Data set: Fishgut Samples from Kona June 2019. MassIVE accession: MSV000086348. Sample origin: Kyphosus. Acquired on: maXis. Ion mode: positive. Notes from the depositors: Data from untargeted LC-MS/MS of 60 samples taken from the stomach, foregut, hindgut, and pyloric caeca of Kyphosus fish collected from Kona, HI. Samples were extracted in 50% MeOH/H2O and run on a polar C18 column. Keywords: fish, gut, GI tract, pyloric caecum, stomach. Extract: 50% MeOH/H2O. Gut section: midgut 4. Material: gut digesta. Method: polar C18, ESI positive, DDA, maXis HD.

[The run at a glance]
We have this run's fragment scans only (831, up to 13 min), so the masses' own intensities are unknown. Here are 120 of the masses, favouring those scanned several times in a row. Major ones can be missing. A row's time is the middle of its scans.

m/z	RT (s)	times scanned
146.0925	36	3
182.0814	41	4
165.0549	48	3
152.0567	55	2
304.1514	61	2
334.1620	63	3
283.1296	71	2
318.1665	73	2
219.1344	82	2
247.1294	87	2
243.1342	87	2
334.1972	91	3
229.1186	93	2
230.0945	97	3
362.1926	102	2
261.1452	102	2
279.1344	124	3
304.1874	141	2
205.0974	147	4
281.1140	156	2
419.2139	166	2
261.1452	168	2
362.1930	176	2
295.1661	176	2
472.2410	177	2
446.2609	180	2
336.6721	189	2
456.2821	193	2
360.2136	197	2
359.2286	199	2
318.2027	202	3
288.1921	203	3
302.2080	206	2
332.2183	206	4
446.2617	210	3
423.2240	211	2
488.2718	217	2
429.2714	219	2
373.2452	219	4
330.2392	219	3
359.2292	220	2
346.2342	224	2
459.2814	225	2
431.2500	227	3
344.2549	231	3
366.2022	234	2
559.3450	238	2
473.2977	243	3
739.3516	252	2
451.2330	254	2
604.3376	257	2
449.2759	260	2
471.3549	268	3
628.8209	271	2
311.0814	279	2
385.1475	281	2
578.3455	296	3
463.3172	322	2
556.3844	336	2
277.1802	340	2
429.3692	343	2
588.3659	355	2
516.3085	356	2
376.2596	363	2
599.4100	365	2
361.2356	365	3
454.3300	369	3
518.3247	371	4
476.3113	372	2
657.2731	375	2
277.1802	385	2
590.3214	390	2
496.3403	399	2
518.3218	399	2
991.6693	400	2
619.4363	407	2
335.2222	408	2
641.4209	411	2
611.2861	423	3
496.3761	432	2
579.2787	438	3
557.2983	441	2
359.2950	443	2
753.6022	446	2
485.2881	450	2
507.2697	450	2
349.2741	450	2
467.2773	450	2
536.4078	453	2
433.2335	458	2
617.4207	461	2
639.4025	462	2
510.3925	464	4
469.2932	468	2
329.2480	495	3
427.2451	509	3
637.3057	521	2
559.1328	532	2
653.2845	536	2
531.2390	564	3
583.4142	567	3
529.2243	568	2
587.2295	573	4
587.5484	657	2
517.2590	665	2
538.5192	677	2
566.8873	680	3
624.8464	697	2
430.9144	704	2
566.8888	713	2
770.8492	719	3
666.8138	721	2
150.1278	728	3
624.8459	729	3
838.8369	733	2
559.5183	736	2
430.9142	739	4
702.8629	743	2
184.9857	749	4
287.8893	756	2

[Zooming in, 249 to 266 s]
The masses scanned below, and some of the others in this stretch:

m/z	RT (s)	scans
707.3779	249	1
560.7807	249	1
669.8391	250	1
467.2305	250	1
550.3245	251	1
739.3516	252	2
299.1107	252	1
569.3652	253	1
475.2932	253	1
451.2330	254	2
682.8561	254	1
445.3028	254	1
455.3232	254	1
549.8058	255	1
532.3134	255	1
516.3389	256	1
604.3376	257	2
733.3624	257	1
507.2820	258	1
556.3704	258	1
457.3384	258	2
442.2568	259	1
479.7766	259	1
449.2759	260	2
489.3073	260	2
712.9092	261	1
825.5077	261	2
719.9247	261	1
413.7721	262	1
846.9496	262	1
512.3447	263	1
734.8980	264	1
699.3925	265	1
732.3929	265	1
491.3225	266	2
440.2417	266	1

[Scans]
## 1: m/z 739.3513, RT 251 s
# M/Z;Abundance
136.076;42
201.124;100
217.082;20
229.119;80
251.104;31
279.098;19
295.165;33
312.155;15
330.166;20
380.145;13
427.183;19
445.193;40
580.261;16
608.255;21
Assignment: C33H51N6O13+; most likely C33H50N6O13 as [M+H]+. No structure assigned.
Peaks: m/z 608.255 C27H38N5O11+; m/z 580.261 C26H38N5O10+; m/z 427.183 C18H27N4O8+; m/z 380.145 C17H22N3O7+; m/z 330.166 C14H24N3O6+; m/z 312.155 C14H22N3O5+; m/z 295.165 C15H23N2O4+; m/z 229.119 C10H17N2O4+; m/z 217.082 C8H13N2O5+; m/z 201.124 C9H17N2O3+; m/z 136.076 C8H10NO+

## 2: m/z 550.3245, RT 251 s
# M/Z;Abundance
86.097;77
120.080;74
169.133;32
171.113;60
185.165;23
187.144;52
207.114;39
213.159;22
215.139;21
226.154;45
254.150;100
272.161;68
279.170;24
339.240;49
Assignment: C27H44N5O7+; most likely C27H43N5O7 as [M+H]+. No structure assigned.
Peaks: m/z 339.240 C17H31N4O3+; m/z 279.170 C15H23N2O3+; m/z 272.161 C12H22N3O4+; m/z 254.150 C12H20N3O3+; m/z 226.154 C11H20N3O2+; m/z 215.139 C10H19N2O3+; m/z 213.159 C11H21N2O2+; m/z 207.114 C11H15N2O2+; m/z 187.144 C9H19N2O2+; m/z 185.165 C10H21N2O+; m/z 171.113 C8H15N2O2+; m/z 169.133 C9H17N2O+; m/z 86.097 C5H12N+

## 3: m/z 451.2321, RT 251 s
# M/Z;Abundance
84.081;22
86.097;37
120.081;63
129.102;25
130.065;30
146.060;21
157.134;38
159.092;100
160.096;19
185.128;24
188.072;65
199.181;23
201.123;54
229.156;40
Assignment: By mass alone: 159.092 C10H11N2+, 157.134 C8H17N2O+, 130.065 C9H8N+, 129.102 C6H13N2O+, 86.097 C5H12N+, 84.081 C5H10N+. Possible markers: 159.092 (tryptophan immonium), 130.065 (indole methylene), 86.097 (leucine or isoleucine immonium).

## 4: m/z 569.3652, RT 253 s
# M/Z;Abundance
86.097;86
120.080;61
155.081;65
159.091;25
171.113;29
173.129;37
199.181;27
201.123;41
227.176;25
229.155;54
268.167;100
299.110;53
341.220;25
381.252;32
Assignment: C27H49N6O7+; most likely C27H48N6O7 as [M+H]+. No structure assigned.
Peaks: m/z 381.252 C21H35NO5+•; m/z 341.220 C16H29N4O4+; m/z 299.110 C10H15N6O5+; m/z 268.167 C13H22N3O3+; m/z 229.155 C11H21N2O3+; m/z 227.176 C12H23N2O2+; m/z 201.123 C9H17N2O3+; m/z 199.181 C11H23N2O+; m/z 173.129 C8H17N2O2+; m/z 171.113 C8H15N2O2+; m/z 159.091 C10H11N2+; m/z 155.081 C7H11N2O2+; m/z 86.097 C5H12N+

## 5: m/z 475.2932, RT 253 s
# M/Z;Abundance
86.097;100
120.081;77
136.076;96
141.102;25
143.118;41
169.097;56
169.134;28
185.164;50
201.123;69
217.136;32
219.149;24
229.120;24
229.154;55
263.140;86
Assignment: Best ion formula, uncertain: C25H39N4O5+.
Peaks: m/z 263.140 C14H19N2O3+; m/z 229.154 C11H21N2O3+; m/z 219.149 C13H19N2O+; m/z 201.123 C9H17N2O3+; m/z 185.164 C10H21N2O+; m/z 169.134 C9H17N2O+; m/z 169.097 C8H13N2O2+; m/z 143.118 C7H15N2O+; m/z 141.102 C7H13N2O+; m/z 136.076 C8H10NO+; m/z 86.097 C5H12N+

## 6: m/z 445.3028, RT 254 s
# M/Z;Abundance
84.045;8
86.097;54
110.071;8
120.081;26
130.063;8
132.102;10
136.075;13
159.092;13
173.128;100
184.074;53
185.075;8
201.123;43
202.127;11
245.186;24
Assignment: By mass alone: 132.102 C6H14NO2+, 110.071 C5H8N3+, 86.097 C5H12N+. Formula candidates: C21H41N4O6+ 0.11.

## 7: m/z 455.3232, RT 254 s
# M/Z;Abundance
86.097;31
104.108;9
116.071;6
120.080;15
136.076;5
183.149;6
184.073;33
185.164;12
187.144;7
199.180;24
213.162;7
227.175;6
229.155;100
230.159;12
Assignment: By mass alone: 86.097 C5H12N+.

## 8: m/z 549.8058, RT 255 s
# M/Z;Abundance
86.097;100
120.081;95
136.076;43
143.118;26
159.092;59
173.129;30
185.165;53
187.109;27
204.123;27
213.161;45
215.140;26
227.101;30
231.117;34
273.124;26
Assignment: By mass alone: 159.092 C10H11N2+, 136.076 C8H10NO+, 86.097 C5H12N+. Possible markers: 159.092 (tryptophan immonium), 136.076 (tyrosine immonium), 86.097 (leucine or isoleucine immonium).

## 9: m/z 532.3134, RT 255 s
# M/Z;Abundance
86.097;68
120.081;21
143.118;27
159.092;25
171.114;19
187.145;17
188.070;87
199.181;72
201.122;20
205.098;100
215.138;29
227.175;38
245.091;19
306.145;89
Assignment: C27H42N5O6+; most likely C27H41N5O6 as [M+H]+. No structure assigned.
Peaks: m/z 306.145 C15H20N3O4+; m/z 245.091 C11H11N5O2+•; m/z 227.175 C12H23N2O2+; m/z 215.138 C10H19N2O3+; m/z 205.098 C11H13N2O2+; m/z 199.181 C11H23N2O+; m/z 188.070 C11H10NO2+; m/z 187.145 C9H19N2O2+; m/z 171.114 C8H15N2O2+; m/z 159.092 C10H11N2+; m/z 143.118 C7H15N2O+; m/z 86.097 C5H12N+
Possible structures for C27H41N5O6 [M+H]+ (probability): CCC(C)C(NC(=O)C(N)CC(C)C)C(=O)NC(C(=O)NC(Cc1c[nH]c2ccccc12)C(=O)O)C(C)O (in silico) 0.05; CCC(C)C(N)C(=O)NC(C(=O)NC(C(=O)NC(Cc1c[nH]c2ccccc12)C(=O)O)C(C)O)C(C)CC (in silico) 0.05; CCC(C)C(N)C(=O)NC(CC(C)C)C(=O)NC(C(=O)NC(Cc1c[nH]c2ccccc12)C(=O)O)C(C)O (in silico) 0.04; CC(C)CC(N)C(=O)NC(CC(C)C)C(=O)NC(C(=O)NC(Cc1c[nH]c2ccccc12)C(=O)O)C(C)O (in silico) 0.04; other 0.82

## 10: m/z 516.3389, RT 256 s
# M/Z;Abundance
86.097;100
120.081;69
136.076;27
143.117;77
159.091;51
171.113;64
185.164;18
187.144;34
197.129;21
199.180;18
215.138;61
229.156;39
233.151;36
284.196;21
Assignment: C24H46N5O7+; most likely C24H45N5O7 as [M+H]+. No structure assigned. A better scan would help confirm this.
Peaks: m/z 284.196 C14H26N3O3+; m/z 229.156 C11H21N2O3+; m/z 199.180 C11H23N2O+; m/z 197.129 C10H17N2O2+; m/z 187.144 C9H19N2O2+; m/z 171.113 C8H15N2O2+; m/z 159.091 C10H11N2+; m/z 143.117 C7H15N2O+; m/z 136.076 C8H10NO+; m/z 86.097 C5H12N+

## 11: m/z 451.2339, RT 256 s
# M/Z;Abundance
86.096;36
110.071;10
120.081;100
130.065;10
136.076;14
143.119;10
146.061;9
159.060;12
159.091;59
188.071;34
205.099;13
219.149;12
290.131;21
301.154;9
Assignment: C25H31N4O4+; most likely C25H30N4O4 as [M+H]+. No structure assigned.
Peaks: m/z 301.154 C17H21N2O3+; m/z 290.131 C20H18O2+•; m/z 219.149 C13H19N2O+; m/z 188.071 C11H10NO2+; m/z 159.091 C10H11N2+; m/z 146.061 C9H8NO+; m/z 136.076 C8H10NO+; m/z 130.065 C9H8N+; m/z 110.071 C5H8N3+; m/z 86.096 C5H12N+
Possible structures for C25H30N4O4 [M+H]+ (probability): CC(C)C(NC(=O)C(N)Cc1ccccc1)C(=O)NC(Cc1c[nH]c2ccccc12)C(=O)O 0.13; CC(C)C(N)C(=O)NC(Cc1ccccc1)C(=O)NC(Cc1c[nH]c2ccccc12)C(=O)O 0.09; other 0.78

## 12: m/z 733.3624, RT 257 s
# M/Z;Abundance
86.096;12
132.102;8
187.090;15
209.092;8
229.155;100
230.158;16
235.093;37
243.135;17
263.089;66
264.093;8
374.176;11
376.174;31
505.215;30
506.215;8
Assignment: By mass alone: 132.102 C6H14NO2+, 86.096 C5H12N+.

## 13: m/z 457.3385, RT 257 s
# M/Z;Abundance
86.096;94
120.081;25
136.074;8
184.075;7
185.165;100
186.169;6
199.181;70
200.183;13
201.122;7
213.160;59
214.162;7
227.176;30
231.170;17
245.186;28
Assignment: C23H45N4O5+; most likely C23H44N4O5 as [M+H]+. No structure assigned.
Peaks: m/z 245.186 C12H25N2O3+; m/z 231.170 C11H23N2O3+; m/z 227.176 C12H23N2O2+; m/z 213.160 C11H21N2O2+; m/z 199.181 C11H23N2O+; m/z 185.165 C10H21N2O+; m/z 184.075 C12H10NO+; m/z 86.096 C5H12N+

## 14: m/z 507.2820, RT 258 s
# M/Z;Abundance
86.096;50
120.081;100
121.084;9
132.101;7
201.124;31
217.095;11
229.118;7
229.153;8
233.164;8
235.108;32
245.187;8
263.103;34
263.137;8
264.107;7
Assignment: C25H39N4O7+; most likely C25H38N4O7 as [M+H]+. No structure assigned. A better scan would help confirm this.
Peaks: m/z 263.103 C13H15N2O4+; m/z 235.108 C12H15N2O3+; m/z 229.118 C10H17N2O4+; m/z 201.124 C9H17N2O3+; m/z 86.096 C5H12N+

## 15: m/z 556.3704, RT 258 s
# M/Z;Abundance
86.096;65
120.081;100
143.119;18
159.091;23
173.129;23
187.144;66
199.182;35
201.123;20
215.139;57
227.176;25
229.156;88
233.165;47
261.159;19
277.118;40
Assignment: By mass alone: 159.091 C10H11N2+, 86.096 C5H12N+. Possible markers: 159.091 (tryptophan immonium), 86.096 (leucine or isoleucine immonium).

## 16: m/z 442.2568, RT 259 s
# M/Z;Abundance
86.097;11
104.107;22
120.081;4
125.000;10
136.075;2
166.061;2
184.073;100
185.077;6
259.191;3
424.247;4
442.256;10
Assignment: Tentatively the lipid LPC 11:0;O (C19H40NO8P, [M+H]+).
Peaks: m/z 442.256 C19H41NO8P+ (precursor); m/z 424.247 C19H39NO7P+; m/z 184.073 C5H15NO4P+; m/z 125.000 C2H6O4P+; m/z 104.107 C5H14NO+; m/z 86.097 C5H12N+

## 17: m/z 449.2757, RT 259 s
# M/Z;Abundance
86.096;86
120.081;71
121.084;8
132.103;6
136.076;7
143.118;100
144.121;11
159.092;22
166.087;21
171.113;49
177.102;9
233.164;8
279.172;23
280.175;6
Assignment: C23H37N4O5+; most likely C23H36N4O5 as [M+H]+. No structure assigned.
Peaks: m/z 177.102 C10H13N2O+; m/z 171.113 C8H15N2O2+; m/z 166.087 C9H12NO2+; m/z 159.092 C10H11N2+; m/z 143.118 C7H15N2O+; m/z 136.076 C8H10NO+; m/z 86.096 C5H12N+

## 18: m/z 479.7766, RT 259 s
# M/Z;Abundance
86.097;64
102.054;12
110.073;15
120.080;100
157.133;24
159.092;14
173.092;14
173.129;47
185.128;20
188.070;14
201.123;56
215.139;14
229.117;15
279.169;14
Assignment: By mass alone: 173.129 C8H17N2O2+, 173.092 C7H13N2O3+, 159.092 C10H11N2+, 102.054 C4H8NO2+, 86.097 C5H12N+. Possible markers: 86.097 (leucine or isoleucine immonium).

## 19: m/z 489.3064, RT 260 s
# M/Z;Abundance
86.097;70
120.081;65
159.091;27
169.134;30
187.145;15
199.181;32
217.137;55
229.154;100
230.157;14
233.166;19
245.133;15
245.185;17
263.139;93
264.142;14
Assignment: Best ion formula, uncertain: C26H41N4O5+.
Peaks: m/z 263.139 C14H19N2O3+; m/z 245.133 C19H17+; m/z 229.154 C11H21N2O3+; m/z 199.181 C11H23N2O+; m/z 169.134 C9H17N2O+; m/z 159.091 C10H11N2+; m/z 86.097 C5H12N+

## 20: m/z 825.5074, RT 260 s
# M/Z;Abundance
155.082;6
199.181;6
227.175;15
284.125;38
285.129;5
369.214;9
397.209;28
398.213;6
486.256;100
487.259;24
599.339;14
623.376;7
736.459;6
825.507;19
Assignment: Best ion formula, uncertain: C39H69N8O11+.
Peaks: m/z 825.507 C39H69N8O11+ (precursor); m/z 736.459 C36H62N7O9+; m/z 623.376 C30H51N6O8+; m/z 599.339 C27H47N6O9+; m/z 486.256 C21H36N5O8+; m/z 227.175 C12H23N2O2+; m/z 199.181 C11H23N2O+; m/z 155.082 C7H11N2O2+

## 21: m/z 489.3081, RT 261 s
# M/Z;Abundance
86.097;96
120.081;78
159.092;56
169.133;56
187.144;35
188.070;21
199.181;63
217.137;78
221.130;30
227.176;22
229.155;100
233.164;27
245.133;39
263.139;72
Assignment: C26H41N4O5+; most likely C26H40N4O5 as [M+H]+. No structure assigned.
Peaks: m/z 263.139 C14H19N2O3+; m/z 245.133 C19H17+; m/z 233.164 C14H21N2O+; m/z 229.155 C11H21N2O3+; m/z 227.176 C12H23N2O2+; m/z 221.130 C12H17N2O2+; m/z 199.181 C11H23N2O+; m/z 188.070 C11H10NO2+; m/z 187.144 C9H19N2O2+; m/z 169.133 C9H17N2O+; m/z 159.092 C10H11N2+; m/z 86.097 C5H12N+

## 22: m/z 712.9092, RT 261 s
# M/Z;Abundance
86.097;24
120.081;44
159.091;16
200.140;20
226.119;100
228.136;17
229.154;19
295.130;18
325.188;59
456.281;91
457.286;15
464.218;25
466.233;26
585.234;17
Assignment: By mass alone: 159.091 C10H11N2+. Possible markers: 159.091 (tryptophan immonium).

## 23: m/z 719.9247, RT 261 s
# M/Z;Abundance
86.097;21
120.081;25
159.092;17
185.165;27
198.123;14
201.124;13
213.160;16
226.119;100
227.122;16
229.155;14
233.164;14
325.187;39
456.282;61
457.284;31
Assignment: By mass alone: 159.092 C10H11N2+, 86.097 C5H12N+. Possible markers: 159.092 (tryptophan immonium), 86.097 (leucine or isoleucine immonium).

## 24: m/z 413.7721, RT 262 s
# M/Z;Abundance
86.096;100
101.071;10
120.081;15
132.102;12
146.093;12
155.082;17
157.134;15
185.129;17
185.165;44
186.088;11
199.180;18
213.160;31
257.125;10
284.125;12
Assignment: By mass alone: 157.134 C8H17N2O+, 155.082 C7H11N2O2+, 132.102 C6H14NO2+, 101.071 C4H9N2O+, 86.096 C5H12N+. Possible markers: 86.096 (leucine or isoleucine immonium).

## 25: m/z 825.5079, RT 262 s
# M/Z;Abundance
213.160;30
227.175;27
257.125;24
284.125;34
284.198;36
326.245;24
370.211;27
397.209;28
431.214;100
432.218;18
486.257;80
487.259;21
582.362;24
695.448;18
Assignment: Best ion formula, uncertain: C39H69N8O11+. A better scan would help confirm this.
Peaks: m/z 486.257 C21H36N5O8+; m/z 227.175 C12H23N2O2+; m/z 213.160 C11H21N2O2+

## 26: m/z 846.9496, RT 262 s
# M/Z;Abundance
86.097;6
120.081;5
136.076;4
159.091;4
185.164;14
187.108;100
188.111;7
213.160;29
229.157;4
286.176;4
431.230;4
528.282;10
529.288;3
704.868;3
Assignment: By mass alone: 86.097 C5H12N+.

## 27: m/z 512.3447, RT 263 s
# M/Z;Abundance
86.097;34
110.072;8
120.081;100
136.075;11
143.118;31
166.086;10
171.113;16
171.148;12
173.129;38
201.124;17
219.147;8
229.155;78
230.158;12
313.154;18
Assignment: C25H46N5O6+; most likely C25H45N5O6 as [M+H]+. No structure assigned.
Peaks: m/z 229.155 C11H21N2O3+; m/z 201.124 C9H17N2O3+; m/z 173.129 C8H17N2O2+; m/z 171.113 C8H15N2O2+; m/z 166.086 C9H12NO2+; m/z 143.118 C7H15N2O+; m/z 136.075 C8H10NO+; m/z 110.072 C5H8N3+; m/z 86.097 C5H12N+

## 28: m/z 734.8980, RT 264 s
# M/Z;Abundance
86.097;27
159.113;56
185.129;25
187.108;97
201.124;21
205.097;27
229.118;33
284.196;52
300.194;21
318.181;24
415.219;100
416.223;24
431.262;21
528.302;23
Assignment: By mass alone: 159.113 C7H15N2O2+, 86.097 C5H12N+. Possible markers: 86.097 (leucine or isoleucine immonium).

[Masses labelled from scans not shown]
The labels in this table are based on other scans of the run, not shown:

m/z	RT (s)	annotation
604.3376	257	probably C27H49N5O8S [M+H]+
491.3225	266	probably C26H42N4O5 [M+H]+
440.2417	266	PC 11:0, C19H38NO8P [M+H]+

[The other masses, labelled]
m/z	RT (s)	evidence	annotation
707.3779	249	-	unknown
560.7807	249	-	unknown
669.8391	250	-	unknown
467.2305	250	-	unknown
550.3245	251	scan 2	probably C27H43N5O7 [M+H]+
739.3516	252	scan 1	probably C33H50N6O13 [M+H]+
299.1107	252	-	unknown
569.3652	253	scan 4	probably C27H48N6O7 [M+H]+
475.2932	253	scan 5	tentatively C25H39N4O5+
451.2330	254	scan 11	probably C25H30N4O4 [M+H]+
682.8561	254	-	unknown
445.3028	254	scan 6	unknown
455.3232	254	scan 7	unknown
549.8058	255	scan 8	unknown
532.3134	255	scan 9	probably C27H41N5O6 [M+H]+
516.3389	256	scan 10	probably C24H45N5O7 [M+H]+
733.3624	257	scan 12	unknown
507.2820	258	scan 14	probably C25H38N4O7 [M+H]+
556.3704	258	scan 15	unknown
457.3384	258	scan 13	probably C23H44N4O5 [M+H]+
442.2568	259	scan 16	tentatively LPC 11:0;O, C19H40NO8P [M+H]+
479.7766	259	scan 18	unknown
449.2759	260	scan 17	probably C23H36N4O5 [M+H]+
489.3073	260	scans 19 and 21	probably C26H40N4O5 [M+H]+
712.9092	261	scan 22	unknown
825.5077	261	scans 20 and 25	tentatively C39H69N8O11+
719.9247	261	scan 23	unknown
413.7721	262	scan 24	unknown
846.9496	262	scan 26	unknown
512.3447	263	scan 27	probably C25H45N5O6 [M+H]+
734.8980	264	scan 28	unknown
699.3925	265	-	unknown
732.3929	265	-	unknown